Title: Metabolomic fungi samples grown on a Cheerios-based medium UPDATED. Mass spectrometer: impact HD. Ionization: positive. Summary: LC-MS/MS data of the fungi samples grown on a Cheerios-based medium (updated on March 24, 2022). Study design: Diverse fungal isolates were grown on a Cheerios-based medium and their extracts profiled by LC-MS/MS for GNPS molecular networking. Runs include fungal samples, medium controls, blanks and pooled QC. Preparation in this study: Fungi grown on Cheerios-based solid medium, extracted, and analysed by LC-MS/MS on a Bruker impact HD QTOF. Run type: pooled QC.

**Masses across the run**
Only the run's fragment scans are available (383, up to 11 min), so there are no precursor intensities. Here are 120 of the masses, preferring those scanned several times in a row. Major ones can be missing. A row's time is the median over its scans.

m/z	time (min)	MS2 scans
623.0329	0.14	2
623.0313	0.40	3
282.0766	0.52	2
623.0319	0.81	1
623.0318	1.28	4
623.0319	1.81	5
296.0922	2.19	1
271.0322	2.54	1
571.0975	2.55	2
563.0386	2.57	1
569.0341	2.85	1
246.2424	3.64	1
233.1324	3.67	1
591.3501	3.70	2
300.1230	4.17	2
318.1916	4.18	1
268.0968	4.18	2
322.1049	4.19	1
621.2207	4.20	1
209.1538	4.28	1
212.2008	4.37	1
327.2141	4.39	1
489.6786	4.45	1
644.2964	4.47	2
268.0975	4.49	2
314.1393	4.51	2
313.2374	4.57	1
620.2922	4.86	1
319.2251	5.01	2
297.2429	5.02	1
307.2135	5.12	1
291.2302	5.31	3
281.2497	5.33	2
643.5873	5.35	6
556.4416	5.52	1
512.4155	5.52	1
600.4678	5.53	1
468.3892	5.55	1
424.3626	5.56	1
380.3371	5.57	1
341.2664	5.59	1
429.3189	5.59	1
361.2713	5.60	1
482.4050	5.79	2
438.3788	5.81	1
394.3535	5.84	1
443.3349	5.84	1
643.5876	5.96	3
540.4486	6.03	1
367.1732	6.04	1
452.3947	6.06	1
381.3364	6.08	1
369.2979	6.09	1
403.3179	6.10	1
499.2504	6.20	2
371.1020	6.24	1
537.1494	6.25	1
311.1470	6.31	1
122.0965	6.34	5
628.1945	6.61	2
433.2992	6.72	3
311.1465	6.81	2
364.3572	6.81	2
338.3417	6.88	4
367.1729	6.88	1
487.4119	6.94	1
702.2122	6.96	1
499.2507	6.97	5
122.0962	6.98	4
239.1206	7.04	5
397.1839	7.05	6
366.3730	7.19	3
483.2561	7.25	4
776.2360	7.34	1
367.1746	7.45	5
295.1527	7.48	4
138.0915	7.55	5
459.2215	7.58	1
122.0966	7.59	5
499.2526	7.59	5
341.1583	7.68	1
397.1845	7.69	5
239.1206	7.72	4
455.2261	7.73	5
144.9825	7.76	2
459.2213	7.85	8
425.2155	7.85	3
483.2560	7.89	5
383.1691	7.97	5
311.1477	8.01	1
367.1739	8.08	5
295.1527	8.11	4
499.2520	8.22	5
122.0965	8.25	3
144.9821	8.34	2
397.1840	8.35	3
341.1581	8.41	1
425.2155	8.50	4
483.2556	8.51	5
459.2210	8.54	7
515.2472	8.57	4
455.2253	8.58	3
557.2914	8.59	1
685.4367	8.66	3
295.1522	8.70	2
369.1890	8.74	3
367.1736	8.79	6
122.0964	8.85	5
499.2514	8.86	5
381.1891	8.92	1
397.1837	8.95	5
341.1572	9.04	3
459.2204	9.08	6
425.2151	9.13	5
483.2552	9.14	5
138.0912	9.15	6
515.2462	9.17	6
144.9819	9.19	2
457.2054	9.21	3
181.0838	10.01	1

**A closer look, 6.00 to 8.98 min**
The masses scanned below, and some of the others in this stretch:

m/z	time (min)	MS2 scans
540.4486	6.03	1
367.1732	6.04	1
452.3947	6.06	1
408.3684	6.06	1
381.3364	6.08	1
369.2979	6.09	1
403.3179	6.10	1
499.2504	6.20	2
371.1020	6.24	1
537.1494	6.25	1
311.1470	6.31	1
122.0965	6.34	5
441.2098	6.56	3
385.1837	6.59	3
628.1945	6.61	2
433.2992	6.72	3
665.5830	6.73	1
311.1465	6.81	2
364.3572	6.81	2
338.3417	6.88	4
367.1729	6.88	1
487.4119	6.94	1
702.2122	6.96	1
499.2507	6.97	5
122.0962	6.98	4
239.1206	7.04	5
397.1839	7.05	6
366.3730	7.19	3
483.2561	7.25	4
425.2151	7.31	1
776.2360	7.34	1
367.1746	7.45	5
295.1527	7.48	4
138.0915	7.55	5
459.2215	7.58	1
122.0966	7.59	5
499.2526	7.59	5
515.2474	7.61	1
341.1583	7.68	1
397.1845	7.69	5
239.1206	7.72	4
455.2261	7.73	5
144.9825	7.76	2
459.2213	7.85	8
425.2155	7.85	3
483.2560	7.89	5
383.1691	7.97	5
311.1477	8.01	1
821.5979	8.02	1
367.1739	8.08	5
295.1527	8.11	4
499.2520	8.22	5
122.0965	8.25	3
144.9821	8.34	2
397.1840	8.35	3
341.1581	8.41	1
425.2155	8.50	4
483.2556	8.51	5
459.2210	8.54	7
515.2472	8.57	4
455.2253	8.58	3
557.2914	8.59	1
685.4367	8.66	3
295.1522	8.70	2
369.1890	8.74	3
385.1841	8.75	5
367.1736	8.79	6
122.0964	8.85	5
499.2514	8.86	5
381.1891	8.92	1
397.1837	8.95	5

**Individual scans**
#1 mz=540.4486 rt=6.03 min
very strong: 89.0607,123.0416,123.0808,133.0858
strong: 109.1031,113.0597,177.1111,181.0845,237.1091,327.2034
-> By mass alone: 89.0607 C4H9O2+. Possible markers: 89.0607 (polyethylene glycol unit). No confident formula. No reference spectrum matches.

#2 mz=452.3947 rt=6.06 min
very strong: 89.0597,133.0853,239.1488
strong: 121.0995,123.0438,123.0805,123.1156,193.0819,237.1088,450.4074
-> Best ion formula, uncertain: C24H54NO6+. (p = 0.58).
Chance of each structure for C24H50O6 [M+NH4]+: CCCCCCCCCCCCCCOCCOCCOCCOCCOCCO, p=27%; something else, p=73%

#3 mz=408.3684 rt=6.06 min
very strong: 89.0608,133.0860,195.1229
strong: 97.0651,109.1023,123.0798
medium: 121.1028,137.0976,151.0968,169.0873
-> No confident formula. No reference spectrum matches.

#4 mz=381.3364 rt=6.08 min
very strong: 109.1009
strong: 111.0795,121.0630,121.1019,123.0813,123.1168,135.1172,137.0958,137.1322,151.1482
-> Assigned product ions: 137.1322 C10H17+, 123.1168 C9H15+, 109.1009 C8H13+. The ion is best explained as C24H45O3+.

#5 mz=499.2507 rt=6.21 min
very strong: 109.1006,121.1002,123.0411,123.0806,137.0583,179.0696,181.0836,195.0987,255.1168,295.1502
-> By mass alone: 109.1006 C8H13+. Formula candidates: C23H40NaO10+ 0.16. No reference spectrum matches.

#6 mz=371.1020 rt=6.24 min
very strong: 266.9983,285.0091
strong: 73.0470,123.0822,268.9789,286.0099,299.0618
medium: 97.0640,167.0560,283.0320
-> Likely siloxane background ion. (p = 0.95)

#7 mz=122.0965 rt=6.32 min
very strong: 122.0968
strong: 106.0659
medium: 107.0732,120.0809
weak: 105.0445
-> Tentatively N,N-Dimethylaniline, CN(C)c1ccccc1 (C8H11N, [M+H]+). (p = 0.50). Likely class: Pyridines and derivatives.
Chance of each structure for C8H11N [M+H]+: N,N-Dimethylaniline, CN(C)c1ccccc1, p=50%; 2,4,6-Trimethylpyridine, Cc1cc(C)nc(C)c1, p=5%; something else, p=45%

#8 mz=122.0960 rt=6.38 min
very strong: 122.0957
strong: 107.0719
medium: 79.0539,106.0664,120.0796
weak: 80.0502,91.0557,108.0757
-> Assigned ions: 80.0502 C5H6N+, 79.0539 C6H7+. C8H12N+; most likely C8H11N as [M+H]+. No structure assigned.

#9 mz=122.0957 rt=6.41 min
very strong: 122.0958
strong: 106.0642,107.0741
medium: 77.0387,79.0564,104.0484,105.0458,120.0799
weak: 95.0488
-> Mass differences fit C2H7N to 77.0387. The ion is C8H12N+. This scan alone may not settle the call.

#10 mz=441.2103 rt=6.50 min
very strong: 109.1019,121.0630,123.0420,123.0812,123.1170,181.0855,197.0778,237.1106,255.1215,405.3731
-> C20H34NaO9+; most likely C20H34O9 as [M+Na]+. No structure assigned. This scan alone may not settle the call. (p = 0.79)

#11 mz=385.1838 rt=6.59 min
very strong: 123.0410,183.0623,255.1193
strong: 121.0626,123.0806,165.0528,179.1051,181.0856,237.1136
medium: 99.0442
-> No confident formula. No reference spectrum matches.

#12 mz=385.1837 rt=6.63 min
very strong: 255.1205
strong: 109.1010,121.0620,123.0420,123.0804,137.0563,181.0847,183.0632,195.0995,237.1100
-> By mass alone: 109.1010 C8H13+. Formula candidates: C17H30NaO8+ 0.09. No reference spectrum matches.

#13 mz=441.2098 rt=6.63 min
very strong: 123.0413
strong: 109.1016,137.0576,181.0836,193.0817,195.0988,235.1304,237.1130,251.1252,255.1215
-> C20H34NaO9+; most likely C20H34O9 as [M+Na]+. No structure assigned. This scan alone may not settle the call. (p = 0.80)

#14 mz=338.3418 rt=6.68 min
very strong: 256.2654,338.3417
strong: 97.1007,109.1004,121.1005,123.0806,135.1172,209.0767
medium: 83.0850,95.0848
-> Assigned ions: 135.1172 C10H15+, 121.1005 C9H13+, 109.1004 C8H13+, 97.1007 C7H13+, 95.0848 C7H11+, 83.0850 C6H11+. Best ion formula, uncertain: C22H44NO+.

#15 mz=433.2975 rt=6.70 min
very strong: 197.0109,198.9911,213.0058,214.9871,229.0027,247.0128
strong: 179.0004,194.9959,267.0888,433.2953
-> No confident formula. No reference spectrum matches.

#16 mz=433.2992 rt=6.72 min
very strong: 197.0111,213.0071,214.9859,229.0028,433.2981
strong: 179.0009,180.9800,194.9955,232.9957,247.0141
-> No confident formula. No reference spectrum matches.

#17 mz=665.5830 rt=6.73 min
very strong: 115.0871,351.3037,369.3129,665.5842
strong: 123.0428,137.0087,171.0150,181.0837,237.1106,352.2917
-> Assigned ions: 351.3037 C26H39+, 115.0871 C5H11N2O+. Best ion formula, uncertain: C40H77N2O5+. (p = 0.64).
Chance of each structure for C40H76N2O5 [M+H]+: CCCCCCCCCCCCCC(CC(=O)NC(CCCN)C(=O)O)OC(=O)CCCCCCCCCC1CC1CCCCCC, p=9%; CCCCCCCCCC=CCCCCCCCC(=O)OC(CCCCCCCC)CCCCCCC(=O)NC(CCCN)C(=O)O, p=6%; CCCCCCC1CC1CCCCCCCCCC(=O)OCCCCCCCCCCCCCCCC(=O)NC(CCCN)C(=O)O, p=3%; something else, p=82%

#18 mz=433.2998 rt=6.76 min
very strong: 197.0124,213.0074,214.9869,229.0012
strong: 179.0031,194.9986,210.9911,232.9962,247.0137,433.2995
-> No confident formula. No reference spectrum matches.

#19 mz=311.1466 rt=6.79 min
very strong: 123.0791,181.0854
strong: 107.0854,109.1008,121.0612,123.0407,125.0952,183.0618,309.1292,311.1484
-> Best ion formula, uncertain: C14H24NaO6+. This scan alone may not settle the call. (p = 0.77)

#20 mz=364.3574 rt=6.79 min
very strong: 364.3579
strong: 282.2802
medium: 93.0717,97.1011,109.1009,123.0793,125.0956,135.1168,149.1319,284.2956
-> Best ion formula, uncertain: C24H46NO+. (p = 0.87)

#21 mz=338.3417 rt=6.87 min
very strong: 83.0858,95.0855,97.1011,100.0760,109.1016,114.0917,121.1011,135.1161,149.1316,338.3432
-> C22H44NO+; most likely C22H43NO as [M+H]+. No structure assigned. (p = 0.96)

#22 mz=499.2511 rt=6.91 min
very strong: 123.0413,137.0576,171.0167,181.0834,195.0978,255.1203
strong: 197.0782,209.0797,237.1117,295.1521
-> No confident formula. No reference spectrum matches.

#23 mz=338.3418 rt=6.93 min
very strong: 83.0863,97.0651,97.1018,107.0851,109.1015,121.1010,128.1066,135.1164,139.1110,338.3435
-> C22H44NO+; most likely C22H43NO as [M+H]+. No structure assigned. (p = 0.95)

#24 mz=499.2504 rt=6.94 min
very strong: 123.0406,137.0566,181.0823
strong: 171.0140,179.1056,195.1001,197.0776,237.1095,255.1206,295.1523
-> No confident formula. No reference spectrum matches.

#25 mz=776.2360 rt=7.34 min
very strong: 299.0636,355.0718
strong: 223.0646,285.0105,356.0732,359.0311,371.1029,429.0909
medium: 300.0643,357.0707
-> Likely siloxane background ion. (p = 0.95)

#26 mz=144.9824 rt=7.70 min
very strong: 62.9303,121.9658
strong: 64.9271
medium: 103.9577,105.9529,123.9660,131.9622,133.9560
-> Likely inorganic or metal-containing ion. (p = 0.80)

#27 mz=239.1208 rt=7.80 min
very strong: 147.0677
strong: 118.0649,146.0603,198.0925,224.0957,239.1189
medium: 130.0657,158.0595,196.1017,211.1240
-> Formula candidates: C12H19N2OS+ 0.62. The first would be C12H18N2OS as [M+H]+. Under C12H19N2OS+: assigned ions: 146.0603 C9H8NO+, 130.0657 C9H8N+, 118.0649 C8H8N+. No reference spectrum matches.

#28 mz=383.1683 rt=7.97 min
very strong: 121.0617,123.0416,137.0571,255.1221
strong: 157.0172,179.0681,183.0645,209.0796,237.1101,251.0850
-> C17H28NaO8+; most likely C17H28O8 as [M+Na]+. No structure assigned. This scan alone may not settle the call. (p = 0.82)

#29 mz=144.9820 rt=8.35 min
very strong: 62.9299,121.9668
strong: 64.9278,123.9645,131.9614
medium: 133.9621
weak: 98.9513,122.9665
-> Likely inorganic or metal-containing ion. (p = 0.80)

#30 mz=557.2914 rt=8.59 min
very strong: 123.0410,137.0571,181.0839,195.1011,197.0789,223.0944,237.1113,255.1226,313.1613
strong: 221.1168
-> No confident formula. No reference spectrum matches.

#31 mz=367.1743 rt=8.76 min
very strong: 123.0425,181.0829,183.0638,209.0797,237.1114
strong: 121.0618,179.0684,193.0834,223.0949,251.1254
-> Best ion formula, uncertain: C17H28NaO7+. This spectrum alone may not be enough to confirm it. (p = 0.57)

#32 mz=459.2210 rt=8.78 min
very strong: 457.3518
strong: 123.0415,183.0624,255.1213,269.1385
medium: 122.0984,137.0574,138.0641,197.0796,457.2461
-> Probably not a sample metabolite as such: magnesium adduct ion, MgC16H38N3O8Cl+. (p = 0.85)

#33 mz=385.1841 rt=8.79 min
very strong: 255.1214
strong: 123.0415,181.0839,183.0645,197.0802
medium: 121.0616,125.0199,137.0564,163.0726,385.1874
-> Best ion formula, uncertain: C17H30NaO8+. (p = 0.60)

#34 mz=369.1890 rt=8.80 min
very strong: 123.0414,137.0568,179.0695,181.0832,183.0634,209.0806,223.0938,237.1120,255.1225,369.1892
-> C17H30NaO7+; most likely C17H30O7 as [M+Na]+. No structure assigned. (p = 0.79)

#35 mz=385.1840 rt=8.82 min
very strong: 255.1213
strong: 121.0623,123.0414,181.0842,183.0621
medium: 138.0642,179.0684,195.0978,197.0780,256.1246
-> Best ion formula, uncertain: C17H30NaO8+. (p = 0.60)

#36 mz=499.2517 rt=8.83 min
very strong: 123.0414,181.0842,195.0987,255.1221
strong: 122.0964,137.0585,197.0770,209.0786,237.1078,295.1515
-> By mass alone: 122.0964 C8H12N+. No confident formula. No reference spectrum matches.

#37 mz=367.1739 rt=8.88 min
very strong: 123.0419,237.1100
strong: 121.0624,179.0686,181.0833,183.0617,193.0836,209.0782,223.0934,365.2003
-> Best ion formula, uncertain: C17H28NaO7+. This scan alone may not settle the call. (p = 0.73)

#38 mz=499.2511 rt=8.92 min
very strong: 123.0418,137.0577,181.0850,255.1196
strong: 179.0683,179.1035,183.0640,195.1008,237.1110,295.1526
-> Formula candidates: C23H40NaO10+ 0.17. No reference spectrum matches.

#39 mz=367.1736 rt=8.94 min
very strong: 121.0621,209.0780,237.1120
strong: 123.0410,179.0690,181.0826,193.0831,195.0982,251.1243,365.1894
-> C17H28NaO7+; most likely C17H28O7 as [M+Na]+. No structure assigned. This scan alone may not settle the call. (p = 0.75)

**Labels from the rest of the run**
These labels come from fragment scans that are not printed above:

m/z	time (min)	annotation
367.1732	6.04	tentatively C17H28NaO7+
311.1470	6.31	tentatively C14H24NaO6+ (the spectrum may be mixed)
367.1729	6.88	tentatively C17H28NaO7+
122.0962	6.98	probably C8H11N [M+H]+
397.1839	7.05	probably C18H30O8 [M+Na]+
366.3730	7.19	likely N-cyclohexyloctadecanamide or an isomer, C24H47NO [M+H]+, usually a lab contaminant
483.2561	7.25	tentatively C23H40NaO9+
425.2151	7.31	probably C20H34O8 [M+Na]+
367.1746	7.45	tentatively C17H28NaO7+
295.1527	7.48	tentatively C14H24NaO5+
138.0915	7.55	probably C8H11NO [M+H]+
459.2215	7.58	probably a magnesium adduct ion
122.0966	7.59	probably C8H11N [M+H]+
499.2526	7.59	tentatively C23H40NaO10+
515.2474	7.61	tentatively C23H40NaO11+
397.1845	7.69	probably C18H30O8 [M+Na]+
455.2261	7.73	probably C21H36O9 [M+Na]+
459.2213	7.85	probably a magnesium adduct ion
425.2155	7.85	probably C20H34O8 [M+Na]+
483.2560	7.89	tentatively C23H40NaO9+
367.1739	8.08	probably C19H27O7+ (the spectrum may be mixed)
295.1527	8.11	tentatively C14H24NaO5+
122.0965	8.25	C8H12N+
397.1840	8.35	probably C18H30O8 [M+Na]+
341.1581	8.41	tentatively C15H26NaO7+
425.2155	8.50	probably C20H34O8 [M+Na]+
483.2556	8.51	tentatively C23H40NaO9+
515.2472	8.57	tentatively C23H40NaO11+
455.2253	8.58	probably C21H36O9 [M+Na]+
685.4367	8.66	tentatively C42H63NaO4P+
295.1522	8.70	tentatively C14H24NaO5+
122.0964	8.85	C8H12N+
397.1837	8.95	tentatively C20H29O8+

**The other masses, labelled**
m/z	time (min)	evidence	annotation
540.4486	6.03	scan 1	unassigned
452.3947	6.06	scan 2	tentatively C24H54NO6+
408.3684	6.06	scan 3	unassigned
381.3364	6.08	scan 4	C24H45O3+
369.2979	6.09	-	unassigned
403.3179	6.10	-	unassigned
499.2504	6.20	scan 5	unassigned
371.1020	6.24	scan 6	probably a siloxane background ion
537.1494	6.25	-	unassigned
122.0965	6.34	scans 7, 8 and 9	tentatively N,N-Dimethylaniline, C8H11N [M+H]+, usually a lab contaminant
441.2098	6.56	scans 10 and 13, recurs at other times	probably C20H34O9 [M+Na]+ (perhaps background, or a peak's tail)
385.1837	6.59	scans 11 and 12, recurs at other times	unassigned (perhaps background, or a peak's tail)
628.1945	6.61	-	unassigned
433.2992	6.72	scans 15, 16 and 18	unassigned
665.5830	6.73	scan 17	tentatively C40H77N2O5+
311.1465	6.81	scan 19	tentatively C14H24NaO6+
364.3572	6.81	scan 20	tentatively C24H46NO+
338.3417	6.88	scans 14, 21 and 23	probably C22H43NO [M+H]+
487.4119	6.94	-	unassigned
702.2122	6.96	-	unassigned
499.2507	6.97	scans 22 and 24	unassigned
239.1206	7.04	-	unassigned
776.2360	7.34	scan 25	probably a siloxane background ion
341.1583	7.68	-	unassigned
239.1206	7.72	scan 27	unassigned
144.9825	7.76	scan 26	probably an inorganic or metal-containing ion
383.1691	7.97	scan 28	probably C17H28O8 [M+Na]+
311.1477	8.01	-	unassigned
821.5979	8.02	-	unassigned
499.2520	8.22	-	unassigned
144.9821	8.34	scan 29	probably an inorganic or metal-containing ion
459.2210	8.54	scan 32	probably a magnesium adduct ion
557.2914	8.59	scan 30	unassigned
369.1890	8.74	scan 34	probably C17H30O7 [M+Na]+
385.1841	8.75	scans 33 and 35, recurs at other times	tentatively C17H30NaO8+ (perhaps background, or a peak's tail)
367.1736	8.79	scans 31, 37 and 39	probably C17H28O7 [M+Na]+
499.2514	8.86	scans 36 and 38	unassigned
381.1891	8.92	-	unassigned